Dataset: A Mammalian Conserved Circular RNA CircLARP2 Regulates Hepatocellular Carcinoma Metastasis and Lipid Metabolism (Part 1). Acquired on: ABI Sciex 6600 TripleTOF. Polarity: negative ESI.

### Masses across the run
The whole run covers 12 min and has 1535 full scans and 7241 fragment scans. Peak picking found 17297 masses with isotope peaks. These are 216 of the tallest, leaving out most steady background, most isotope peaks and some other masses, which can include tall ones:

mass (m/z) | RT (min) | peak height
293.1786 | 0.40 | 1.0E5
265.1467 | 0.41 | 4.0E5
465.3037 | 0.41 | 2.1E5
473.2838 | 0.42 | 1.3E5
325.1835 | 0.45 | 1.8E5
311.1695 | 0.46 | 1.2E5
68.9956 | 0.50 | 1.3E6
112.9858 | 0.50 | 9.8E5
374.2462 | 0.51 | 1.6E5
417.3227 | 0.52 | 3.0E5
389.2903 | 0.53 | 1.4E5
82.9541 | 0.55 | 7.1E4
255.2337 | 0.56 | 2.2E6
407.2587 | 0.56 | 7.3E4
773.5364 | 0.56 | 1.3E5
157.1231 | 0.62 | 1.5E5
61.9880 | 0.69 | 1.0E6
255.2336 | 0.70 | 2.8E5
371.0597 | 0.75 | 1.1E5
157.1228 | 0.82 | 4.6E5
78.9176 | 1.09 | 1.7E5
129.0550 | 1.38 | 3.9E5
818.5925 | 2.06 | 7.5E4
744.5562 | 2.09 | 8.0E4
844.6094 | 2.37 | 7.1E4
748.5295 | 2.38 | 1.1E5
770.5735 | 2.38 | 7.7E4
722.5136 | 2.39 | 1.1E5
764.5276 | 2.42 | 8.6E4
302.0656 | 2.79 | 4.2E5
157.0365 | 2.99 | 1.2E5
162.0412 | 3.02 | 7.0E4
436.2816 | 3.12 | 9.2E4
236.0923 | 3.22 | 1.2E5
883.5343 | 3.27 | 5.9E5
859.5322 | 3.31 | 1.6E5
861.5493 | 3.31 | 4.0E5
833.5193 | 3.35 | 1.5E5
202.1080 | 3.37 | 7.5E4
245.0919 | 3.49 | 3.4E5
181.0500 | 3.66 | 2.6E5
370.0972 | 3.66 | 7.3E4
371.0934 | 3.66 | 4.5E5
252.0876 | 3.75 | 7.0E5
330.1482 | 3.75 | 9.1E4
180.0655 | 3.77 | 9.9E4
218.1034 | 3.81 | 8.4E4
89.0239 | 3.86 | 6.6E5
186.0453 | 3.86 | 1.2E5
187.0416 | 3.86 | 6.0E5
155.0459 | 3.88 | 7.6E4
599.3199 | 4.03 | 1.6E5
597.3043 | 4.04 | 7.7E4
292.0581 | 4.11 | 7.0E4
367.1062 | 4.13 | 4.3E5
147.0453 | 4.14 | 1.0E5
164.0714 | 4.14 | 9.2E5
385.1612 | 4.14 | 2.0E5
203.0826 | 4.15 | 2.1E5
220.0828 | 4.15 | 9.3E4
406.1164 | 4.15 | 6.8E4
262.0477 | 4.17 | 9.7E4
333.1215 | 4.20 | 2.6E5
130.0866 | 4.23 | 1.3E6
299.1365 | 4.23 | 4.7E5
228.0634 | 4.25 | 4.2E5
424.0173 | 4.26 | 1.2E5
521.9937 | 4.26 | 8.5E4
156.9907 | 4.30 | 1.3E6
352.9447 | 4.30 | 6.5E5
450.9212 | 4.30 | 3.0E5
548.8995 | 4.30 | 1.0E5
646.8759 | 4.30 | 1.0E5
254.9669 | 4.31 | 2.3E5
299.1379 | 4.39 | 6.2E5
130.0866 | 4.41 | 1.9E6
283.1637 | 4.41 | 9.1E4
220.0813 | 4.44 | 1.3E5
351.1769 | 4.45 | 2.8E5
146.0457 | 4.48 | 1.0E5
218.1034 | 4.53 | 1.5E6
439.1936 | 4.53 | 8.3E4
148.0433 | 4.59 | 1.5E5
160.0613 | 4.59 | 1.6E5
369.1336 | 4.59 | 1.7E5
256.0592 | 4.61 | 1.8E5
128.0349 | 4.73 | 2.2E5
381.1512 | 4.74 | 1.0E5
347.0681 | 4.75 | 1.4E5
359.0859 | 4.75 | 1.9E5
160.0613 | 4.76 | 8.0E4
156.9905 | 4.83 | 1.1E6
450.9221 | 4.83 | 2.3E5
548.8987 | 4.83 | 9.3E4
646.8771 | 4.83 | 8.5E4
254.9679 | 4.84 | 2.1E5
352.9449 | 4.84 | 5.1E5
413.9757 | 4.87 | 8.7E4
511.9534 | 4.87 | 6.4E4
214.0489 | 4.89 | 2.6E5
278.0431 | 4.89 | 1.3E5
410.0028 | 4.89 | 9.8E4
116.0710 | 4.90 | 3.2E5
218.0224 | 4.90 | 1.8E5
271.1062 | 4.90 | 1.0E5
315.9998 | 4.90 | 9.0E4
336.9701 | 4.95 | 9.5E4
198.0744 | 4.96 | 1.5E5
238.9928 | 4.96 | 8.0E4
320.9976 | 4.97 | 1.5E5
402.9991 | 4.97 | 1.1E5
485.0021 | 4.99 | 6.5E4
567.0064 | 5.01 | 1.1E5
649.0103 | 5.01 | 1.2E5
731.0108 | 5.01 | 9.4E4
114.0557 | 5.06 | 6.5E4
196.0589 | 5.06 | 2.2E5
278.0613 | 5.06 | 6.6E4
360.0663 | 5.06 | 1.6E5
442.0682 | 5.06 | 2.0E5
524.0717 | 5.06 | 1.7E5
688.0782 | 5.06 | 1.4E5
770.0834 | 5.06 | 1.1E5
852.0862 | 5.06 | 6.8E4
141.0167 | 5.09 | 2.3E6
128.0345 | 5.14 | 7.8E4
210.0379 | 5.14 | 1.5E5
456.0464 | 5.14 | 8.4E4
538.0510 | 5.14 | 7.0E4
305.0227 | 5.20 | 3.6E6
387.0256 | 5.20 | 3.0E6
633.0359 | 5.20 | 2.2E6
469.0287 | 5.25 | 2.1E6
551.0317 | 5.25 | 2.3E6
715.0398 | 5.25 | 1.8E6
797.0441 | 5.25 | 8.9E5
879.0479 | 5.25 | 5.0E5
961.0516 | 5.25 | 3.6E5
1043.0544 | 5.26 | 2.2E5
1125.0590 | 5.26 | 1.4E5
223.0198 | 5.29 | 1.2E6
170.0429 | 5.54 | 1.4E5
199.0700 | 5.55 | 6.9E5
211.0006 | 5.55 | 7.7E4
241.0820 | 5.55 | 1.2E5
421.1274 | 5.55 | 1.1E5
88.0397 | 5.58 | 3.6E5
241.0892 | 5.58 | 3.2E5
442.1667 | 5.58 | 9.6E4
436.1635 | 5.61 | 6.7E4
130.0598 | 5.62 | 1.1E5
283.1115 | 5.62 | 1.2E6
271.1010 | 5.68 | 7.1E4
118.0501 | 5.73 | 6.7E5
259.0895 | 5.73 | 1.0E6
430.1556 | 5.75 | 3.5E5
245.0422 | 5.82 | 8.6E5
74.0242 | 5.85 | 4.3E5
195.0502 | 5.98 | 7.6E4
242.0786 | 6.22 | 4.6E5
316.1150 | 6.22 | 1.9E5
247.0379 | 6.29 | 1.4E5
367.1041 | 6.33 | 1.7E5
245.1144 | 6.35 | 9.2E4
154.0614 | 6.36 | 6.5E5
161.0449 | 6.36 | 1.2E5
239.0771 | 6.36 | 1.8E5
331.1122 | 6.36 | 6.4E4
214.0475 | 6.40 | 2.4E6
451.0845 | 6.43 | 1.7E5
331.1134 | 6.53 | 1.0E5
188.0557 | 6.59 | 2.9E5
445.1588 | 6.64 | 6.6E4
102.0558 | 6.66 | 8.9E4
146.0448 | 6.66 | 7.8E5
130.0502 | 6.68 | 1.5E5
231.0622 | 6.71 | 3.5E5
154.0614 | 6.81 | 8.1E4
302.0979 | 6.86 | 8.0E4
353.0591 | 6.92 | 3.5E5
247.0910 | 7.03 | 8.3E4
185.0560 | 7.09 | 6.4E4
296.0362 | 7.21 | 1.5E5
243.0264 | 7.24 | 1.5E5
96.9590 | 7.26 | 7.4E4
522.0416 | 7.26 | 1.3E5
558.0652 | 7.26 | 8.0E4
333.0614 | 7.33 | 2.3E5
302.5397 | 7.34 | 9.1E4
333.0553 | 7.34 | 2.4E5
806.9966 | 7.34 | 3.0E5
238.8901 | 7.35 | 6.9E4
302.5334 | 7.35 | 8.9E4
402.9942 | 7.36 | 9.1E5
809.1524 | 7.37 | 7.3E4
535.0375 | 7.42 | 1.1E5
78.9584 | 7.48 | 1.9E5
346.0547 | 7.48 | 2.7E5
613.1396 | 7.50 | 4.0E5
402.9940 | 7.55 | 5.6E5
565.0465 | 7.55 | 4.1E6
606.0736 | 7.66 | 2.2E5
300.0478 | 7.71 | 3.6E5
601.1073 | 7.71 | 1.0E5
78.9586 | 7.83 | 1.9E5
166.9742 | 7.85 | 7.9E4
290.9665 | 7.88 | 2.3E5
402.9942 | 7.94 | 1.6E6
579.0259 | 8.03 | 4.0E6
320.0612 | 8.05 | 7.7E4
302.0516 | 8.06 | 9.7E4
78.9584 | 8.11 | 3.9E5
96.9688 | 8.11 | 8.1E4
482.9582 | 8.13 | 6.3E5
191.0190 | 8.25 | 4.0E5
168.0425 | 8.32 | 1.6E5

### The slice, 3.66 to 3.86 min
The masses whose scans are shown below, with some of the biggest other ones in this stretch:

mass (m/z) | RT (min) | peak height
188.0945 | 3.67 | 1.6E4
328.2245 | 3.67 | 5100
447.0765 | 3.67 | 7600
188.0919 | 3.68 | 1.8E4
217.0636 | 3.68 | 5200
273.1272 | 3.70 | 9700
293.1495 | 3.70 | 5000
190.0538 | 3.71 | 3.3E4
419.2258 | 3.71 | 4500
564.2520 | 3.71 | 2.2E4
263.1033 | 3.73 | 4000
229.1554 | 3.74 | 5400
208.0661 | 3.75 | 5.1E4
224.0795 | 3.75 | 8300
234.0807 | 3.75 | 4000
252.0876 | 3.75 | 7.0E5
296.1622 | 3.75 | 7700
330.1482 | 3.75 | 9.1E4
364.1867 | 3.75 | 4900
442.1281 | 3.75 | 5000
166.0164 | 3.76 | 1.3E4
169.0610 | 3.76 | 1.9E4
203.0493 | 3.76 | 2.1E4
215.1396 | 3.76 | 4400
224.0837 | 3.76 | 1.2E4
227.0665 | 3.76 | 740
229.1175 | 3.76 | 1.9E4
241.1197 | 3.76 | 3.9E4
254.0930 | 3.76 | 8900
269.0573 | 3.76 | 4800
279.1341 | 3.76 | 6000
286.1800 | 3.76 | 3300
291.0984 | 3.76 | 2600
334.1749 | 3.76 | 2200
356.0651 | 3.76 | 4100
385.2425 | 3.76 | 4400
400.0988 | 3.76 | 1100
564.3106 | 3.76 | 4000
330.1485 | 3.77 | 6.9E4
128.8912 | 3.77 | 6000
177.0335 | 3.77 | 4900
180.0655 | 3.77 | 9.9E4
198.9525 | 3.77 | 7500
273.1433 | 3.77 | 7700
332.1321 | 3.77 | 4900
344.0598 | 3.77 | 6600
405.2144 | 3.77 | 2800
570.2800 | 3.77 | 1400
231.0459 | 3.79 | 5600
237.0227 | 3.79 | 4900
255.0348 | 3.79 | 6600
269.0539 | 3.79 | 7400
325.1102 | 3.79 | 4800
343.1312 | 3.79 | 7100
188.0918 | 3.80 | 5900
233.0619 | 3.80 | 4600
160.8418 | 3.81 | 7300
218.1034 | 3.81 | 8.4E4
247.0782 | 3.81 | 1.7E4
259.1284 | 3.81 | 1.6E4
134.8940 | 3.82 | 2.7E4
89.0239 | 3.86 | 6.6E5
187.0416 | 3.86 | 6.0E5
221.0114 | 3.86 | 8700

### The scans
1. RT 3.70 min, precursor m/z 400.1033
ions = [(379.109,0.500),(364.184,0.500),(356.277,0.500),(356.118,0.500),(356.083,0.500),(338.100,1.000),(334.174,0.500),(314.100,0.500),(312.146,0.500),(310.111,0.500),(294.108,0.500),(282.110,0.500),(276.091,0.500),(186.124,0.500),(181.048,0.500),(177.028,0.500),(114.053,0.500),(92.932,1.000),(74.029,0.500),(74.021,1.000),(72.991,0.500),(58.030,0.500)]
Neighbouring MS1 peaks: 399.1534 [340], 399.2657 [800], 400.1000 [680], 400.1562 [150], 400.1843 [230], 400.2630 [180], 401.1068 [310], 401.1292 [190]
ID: Tentative composition C20H18NO8-. This scan alone may not settle the call. Some main peaks are unassigned, so the spectrum may be mixed. The spectrum may be mixed.

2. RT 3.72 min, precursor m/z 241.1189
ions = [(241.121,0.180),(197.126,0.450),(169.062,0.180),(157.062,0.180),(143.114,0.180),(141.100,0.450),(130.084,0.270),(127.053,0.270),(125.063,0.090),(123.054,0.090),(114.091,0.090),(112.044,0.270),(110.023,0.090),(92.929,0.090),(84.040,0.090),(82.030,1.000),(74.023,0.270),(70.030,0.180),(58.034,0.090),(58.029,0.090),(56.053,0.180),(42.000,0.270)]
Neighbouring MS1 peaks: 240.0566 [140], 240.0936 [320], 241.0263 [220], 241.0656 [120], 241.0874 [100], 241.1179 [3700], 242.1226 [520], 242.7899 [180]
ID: Ion C11H17N2O4-, likely [M-H]- of C11H18N2O4; structure open.

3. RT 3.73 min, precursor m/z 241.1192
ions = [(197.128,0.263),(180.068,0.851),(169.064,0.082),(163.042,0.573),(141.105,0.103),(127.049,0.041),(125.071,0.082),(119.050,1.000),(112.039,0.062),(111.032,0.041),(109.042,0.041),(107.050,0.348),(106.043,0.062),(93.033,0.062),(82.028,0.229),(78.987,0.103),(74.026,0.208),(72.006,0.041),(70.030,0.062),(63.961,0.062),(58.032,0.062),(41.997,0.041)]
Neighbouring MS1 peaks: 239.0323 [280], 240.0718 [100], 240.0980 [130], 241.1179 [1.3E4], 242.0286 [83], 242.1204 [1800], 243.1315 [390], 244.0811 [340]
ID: Ion C11H17N2O4-, likely [M-H]- of C11H18N2O4; structure open.

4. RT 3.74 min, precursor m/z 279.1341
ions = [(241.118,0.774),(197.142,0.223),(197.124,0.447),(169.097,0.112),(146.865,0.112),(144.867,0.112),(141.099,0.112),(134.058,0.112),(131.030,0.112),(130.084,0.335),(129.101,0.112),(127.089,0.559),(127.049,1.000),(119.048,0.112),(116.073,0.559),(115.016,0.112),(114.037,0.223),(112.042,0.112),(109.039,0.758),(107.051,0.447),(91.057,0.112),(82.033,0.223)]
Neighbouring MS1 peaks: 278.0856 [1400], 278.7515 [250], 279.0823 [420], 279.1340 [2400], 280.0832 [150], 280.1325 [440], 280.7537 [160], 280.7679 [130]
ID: Composition C14H19N2O4-; not identified further. This scan alone may not settle the call.

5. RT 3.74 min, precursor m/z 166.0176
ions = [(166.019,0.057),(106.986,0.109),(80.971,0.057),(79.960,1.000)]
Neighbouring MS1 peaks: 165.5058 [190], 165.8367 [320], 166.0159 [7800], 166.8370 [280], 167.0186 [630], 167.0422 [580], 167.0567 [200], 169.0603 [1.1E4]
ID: Reads as inorganic or metal-containing ion.

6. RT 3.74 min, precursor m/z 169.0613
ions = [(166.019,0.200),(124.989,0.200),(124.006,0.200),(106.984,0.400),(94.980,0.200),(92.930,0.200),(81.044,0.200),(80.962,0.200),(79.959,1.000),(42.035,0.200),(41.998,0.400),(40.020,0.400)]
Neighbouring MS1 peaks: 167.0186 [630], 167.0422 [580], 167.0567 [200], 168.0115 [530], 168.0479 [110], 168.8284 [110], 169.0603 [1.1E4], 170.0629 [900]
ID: Elutes with scan 2, whose fragments include this mass, so it may be a piece formed before the scan. Without that clue: Neutral losses: C5H7NO3 to 40.020. Fragments with one fitting formula: 42.035 C2H4N-, 40.020 C2H2N-.

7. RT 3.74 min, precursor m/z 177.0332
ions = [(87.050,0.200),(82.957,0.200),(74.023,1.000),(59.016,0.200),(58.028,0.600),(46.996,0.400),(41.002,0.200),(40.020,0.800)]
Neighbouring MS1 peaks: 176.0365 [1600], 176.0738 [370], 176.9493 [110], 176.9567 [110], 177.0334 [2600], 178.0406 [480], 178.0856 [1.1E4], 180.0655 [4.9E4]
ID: Fragments with one fitting formula: 74.023 C2H4NO2-, 40.020 C2H2N-. Possible markers: 74.023 (glycinate).

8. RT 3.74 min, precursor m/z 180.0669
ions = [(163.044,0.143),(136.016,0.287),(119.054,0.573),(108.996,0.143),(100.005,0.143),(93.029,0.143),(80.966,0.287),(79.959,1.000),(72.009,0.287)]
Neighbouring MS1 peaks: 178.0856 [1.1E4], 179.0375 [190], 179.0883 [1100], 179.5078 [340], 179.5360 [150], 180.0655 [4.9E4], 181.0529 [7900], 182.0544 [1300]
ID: Composition C9H10NO3-; not identified further. May be an in-source fragment. Some main peaks are unassigned, so the spectrum may be mixed.

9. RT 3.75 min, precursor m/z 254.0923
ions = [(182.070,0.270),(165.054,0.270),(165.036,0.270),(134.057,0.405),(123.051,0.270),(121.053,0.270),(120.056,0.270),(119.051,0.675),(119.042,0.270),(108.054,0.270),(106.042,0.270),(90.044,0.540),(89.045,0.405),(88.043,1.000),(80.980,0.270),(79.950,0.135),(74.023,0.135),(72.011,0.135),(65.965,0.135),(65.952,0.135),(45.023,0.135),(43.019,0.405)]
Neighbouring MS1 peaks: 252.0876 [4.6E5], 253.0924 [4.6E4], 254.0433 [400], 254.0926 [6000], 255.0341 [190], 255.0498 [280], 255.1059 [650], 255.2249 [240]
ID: Fragments with one fitting formula: 74.023 C2H4NO2-, 43.019 C2H3O-.

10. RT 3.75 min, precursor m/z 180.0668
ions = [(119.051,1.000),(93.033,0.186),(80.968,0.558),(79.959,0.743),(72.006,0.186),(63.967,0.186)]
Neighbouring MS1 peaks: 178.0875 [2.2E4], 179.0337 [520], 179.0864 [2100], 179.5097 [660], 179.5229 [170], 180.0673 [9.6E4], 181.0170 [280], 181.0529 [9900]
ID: Composition C9H10NO3-; not identified further. May be an in-source fragment. Some main peaks are unassigned, so the spectrum may be mixed.

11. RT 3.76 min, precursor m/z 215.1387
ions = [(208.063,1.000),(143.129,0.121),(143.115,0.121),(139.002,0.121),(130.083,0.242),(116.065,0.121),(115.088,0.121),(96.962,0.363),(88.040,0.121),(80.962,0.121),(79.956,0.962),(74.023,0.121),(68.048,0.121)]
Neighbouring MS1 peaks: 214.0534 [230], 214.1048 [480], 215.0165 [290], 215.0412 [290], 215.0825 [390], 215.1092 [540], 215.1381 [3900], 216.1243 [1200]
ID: Tentative composition C10H19N2O3-. This scan alone may not settle the call. Some main peaks are unassigned, so the spectrum may be mixed.

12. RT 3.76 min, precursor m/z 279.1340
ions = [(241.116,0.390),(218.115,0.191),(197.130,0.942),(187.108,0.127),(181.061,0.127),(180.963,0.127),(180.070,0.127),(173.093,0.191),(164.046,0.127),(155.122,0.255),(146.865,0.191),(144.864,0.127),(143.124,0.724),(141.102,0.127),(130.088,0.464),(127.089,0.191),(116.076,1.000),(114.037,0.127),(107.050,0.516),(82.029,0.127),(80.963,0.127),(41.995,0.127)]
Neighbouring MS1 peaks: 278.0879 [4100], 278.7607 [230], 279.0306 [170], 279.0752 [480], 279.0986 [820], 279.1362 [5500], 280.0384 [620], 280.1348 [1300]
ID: Composition C14H19N2O4-; not identified further. This scan alone may not settle the call. Some main peaks are unassigned, so the spectrum may be mixed.

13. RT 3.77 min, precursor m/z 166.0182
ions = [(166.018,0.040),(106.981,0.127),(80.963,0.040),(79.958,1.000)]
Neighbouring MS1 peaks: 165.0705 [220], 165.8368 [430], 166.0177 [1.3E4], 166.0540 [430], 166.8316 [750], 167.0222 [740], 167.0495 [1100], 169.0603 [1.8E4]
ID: Reads as inorganic or metal-containing ion.

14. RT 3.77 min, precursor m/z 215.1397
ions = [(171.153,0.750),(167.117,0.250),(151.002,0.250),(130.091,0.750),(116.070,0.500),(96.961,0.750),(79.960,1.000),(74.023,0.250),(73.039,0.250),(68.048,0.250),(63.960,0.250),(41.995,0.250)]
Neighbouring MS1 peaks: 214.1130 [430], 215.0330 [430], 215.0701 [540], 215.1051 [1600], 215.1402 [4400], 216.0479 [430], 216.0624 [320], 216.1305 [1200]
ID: Ion C10H19N2O3-, likely [M-H]- of C10H20N2O3; structure open. Some main peaks are unassigned, so the spectrum may be mixed.

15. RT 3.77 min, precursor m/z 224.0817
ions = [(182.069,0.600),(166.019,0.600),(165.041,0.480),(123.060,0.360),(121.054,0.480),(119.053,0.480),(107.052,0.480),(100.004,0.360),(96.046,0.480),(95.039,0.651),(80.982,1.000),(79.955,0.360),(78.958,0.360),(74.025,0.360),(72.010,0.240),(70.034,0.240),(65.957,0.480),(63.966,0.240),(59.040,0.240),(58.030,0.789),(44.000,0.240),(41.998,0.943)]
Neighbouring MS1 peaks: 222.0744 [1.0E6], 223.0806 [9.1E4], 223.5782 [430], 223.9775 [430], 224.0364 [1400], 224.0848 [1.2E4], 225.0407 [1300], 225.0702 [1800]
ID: Neutral losses: C5H7NO3 to 95.039. Fragments with one fitting formula: 74.025 C2H4NO2-, 72.010 C2H2NO2-, 58.030 C2H4NO-. Possible markers: 74.025 (glycinate).

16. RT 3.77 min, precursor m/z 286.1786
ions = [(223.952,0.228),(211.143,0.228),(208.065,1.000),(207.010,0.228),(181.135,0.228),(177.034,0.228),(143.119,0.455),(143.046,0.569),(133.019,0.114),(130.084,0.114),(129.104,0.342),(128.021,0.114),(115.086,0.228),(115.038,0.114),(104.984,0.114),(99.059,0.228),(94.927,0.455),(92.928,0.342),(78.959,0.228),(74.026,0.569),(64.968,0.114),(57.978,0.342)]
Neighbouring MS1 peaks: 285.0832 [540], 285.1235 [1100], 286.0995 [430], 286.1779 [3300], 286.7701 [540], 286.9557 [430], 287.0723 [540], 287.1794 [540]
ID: Fragments with one fitting formula: 129.104 C6H13N2O-, 74.026 C2H4NO2-. Possible markers: 74.026 (glycinate).

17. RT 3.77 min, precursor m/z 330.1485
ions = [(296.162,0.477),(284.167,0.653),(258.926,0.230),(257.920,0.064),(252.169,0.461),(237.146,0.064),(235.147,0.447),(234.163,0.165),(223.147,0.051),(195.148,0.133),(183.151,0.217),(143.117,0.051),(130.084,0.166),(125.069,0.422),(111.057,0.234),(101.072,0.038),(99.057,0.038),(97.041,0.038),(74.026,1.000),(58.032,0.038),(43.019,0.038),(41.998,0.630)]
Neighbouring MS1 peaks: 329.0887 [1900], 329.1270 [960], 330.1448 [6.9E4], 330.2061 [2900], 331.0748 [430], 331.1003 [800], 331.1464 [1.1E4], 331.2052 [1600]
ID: Ion C14H24N3O4S-, likely [M-H]- of C14H25N3O4S; structure open.

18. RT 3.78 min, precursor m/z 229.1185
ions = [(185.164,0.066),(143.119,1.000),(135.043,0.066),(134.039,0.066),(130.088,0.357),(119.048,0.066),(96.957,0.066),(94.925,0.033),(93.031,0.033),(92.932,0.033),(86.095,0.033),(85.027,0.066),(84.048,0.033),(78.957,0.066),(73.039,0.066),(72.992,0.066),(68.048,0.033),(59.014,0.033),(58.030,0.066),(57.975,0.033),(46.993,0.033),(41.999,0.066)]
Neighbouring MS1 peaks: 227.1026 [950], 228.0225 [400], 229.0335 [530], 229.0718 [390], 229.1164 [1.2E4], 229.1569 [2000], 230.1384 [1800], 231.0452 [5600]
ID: Tentative composition C10H17N2O4-. This scan alone may not settle the call.
Peak formulas, by exact mass:
41.999: CNO-
58.030: C2H4NO-
72.992: C2HO3-
130.088: C6H12NO2-
143.119: C7H15N2O-
Structure candidates for C10H18N2O4 [M-H]-, most likely first:
2-[(2-acetamidoacetyl)amino]-4-methylpentanoic acid, CC(=O)NCC(=O)NC(CC(C)C)C(=O)O, p=22%
2-[[(2S)-2-acetamido-4-methylpentanoyl]amino]acetic acid, CC(=O)NC(CC(C)C)C(=O)NCC(=O)O, p=6%
other, p=72%

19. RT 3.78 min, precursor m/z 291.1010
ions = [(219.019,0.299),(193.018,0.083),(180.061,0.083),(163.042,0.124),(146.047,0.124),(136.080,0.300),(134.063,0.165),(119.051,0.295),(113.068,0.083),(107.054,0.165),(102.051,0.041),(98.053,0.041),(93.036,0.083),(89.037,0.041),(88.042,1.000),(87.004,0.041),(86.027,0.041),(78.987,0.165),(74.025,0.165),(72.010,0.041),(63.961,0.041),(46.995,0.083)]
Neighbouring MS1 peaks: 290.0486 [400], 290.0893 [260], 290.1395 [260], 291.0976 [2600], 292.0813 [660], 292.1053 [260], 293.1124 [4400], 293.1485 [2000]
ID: Tentative formulas, best first: C11H19N2O5S-, score 0.25. Fragments with one fitting formula: 88.042 C3H6NO2-, 74.025 C2H4NO2-. Possible markers: 74.025 (glycinate).

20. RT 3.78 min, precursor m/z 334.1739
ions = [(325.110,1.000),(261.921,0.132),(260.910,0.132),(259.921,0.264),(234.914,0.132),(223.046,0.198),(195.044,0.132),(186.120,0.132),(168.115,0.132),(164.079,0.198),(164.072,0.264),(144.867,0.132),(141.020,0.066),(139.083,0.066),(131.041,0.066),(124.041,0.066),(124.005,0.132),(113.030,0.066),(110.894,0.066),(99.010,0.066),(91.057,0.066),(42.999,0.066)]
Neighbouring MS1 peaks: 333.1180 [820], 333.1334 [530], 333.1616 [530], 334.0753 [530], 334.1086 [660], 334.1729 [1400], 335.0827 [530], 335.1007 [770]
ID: Fragments with one fitting formula: 141.020 C6H5O4-, 99.010 C4H3O3-. The spectrum may be mixed.

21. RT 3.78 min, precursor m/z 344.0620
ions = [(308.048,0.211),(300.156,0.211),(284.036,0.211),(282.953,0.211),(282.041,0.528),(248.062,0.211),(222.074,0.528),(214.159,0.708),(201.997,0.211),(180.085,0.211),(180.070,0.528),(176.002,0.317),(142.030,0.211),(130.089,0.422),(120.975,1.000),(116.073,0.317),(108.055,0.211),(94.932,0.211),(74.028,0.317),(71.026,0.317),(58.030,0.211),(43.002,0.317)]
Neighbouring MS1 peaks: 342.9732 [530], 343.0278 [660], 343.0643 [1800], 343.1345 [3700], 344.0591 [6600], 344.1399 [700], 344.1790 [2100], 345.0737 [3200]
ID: Fragments with one fitting formula: 116.073 C5H10NO2-, 71.026 C2H3N2O-, 58.030 C2H4NO-.

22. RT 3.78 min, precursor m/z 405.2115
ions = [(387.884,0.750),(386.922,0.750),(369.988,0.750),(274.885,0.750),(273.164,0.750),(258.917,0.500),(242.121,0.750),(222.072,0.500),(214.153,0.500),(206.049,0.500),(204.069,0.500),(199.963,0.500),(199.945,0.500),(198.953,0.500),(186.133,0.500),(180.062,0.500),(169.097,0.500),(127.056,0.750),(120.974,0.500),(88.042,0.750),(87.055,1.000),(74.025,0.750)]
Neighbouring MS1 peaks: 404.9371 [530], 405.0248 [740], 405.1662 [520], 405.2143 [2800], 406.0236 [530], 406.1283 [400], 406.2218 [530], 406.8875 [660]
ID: Fragments with one fitting formula: 127.056 C10H7-, 88.042 C3H6NO2-, 87.055 C3H7N2O-, 74.025 C2H4NO2-. Possible markers: 74.025 (glycinate).

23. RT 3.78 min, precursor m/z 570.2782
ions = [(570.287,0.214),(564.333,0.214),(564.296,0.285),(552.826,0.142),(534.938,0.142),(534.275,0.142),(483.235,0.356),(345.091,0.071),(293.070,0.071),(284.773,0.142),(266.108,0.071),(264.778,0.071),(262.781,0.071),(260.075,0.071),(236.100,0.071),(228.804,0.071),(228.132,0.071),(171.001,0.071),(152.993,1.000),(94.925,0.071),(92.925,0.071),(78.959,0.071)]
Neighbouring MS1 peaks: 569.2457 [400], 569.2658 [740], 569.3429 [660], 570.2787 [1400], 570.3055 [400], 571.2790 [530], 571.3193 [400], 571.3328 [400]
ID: Tentative composition C28H45NO9P-. This scan alone may not settle the call.

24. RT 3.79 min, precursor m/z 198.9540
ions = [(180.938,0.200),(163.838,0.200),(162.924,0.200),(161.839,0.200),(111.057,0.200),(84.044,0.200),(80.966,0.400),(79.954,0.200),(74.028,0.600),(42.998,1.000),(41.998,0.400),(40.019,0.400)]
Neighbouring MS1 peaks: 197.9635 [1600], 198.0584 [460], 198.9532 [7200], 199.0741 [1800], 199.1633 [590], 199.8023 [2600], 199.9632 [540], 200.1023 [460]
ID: Unknown.

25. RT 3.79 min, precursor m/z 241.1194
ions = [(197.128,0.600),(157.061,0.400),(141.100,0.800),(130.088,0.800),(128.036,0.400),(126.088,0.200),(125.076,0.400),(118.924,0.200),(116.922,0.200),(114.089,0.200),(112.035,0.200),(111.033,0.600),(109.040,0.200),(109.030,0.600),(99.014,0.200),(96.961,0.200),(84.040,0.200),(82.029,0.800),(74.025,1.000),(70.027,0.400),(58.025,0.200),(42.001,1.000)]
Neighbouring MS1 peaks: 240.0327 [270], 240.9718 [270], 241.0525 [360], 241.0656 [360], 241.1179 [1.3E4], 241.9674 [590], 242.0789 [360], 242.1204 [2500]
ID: Tentative composition C11H17N2O4-.

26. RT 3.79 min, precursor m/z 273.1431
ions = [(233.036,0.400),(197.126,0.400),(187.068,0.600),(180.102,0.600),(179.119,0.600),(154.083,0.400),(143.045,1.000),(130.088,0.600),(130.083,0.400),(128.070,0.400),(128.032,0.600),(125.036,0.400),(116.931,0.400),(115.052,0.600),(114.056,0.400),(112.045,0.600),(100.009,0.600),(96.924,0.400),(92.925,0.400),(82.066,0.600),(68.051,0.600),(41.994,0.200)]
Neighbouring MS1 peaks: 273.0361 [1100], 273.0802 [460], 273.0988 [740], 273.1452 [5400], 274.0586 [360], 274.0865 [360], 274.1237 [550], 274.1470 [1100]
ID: Fragments with one fitting formula: 143.045 C5H7N2O3-, 82.066 C5H8N-, 68.051 C4H6N-.

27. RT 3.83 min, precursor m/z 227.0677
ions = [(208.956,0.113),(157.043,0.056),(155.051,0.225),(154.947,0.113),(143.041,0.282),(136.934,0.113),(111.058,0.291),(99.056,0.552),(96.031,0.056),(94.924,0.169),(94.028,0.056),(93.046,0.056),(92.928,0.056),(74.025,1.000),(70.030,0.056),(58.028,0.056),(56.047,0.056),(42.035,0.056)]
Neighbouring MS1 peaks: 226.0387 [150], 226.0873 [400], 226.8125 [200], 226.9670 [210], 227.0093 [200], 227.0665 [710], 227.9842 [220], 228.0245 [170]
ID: Tentative formulas, best first: C9H11N2O5-, score 0.51. Top candidate: [M-H]- of C9H12N2O5. Under C9H11N2O5-: fragments: 99.056 C4H7N2O-, 96.031 CH6NO4-, 93.046 C5H5N2-, 74.025 C2H4NO2-, 70.030 C3H4NO-, 42.035 C2H4N-. The spectrum may be mixed.

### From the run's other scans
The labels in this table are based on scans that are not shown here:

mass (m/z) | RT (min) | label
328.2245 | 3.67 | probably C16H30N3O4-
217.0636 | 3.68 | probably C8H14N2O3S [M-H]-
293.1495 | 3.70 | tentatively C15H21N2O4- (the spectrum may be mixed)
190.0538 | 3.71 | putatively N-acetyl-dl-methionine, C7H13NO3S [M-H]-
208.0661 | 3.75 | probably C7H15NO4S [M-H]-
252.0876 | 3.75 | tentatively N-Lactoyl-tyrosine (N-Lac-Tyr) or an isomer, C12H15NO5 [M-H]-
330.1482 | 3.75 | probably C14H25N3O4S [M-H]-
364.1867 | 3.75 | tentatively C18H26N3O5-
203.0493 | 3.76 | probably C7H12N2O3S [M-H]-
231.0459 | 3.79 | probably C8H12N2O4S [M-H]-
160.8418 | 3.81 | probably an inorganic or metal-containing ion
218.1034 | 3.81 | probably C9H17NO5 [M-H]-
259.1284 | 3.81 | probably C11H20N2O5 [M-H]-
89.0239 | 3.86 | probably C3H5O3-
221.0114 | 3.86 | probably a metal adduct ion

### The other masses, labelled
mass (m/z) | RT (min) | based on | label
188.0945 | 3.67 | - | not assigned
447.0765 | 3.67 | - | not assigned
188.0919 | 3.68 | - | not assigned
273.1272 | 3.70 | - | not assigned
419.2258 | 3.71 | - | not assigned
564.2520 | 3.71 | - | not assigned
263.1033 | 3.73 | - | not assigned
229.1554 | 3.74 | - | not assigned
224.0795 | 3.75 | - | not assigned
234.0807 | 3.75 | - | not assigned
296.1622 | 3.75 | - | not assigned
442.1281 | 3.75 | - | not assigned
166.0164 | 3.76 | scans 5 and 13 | probably an inorganic or metal-containing ion
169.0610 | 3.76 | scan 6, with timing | probably an in-source fragment of the molecule that gives 241.1197 (C11H18N2O4)
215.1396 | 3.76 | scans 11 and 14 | probably C10H20N2O3 [M-H]- (the spectrum may be mixed)
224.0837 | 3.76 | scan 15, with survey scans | probably an isotope peak of 222.0757
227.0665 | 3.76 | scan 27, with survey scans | probably an isotope peak of 225.0696
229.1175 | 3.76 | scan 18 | tentatively C10H17N2O4-
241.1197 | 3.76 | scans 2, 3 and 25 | probably C11H18N2O4 [M-H]-
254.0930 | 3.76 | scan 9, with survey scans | probably an isotope peak of 252.0854
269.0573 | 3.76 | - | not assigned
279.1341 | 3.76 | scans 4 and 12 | probably C14H19N2O4-
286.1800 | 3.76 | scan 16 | not assigned
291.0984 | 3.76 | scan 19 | not assigned
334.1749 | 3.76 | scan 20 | not assigned
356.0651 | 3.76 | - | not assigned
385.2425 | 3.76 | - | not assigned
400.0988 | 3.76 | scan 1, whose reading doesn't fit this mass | not assigned
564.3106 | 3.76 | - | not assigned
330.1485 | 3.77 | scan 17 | probably C14H25N3O4S [M-H]-
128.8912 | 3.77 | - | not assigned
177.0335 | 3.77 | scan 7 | not assigned
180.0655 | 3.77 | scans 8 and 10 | probably C9H10NO3- (the spectrum may be mixed)
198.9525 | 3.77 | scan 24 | not assigned
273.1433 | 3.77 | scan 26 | not assigned
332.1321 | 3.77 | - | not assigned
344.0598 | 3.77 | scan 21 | not assigned
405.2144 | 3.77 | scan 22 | not assigned
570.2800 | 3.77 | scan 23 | tentatively C28H45NO9P-
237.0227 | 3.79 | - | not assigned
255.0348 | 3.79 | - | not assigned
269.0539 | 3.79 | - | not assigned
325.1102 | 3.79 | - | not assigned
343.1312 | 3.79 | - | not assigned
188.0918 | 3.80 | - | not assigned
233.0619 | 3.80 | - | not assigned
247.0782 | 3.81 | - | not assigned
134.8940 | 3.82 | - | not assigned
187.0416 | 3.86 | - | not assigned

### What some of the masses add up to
- At 3.76 min, 2 masses probably come from one molecule, C11H18N2O4: 241.1197 [M-H]- and 169.0610 fragment.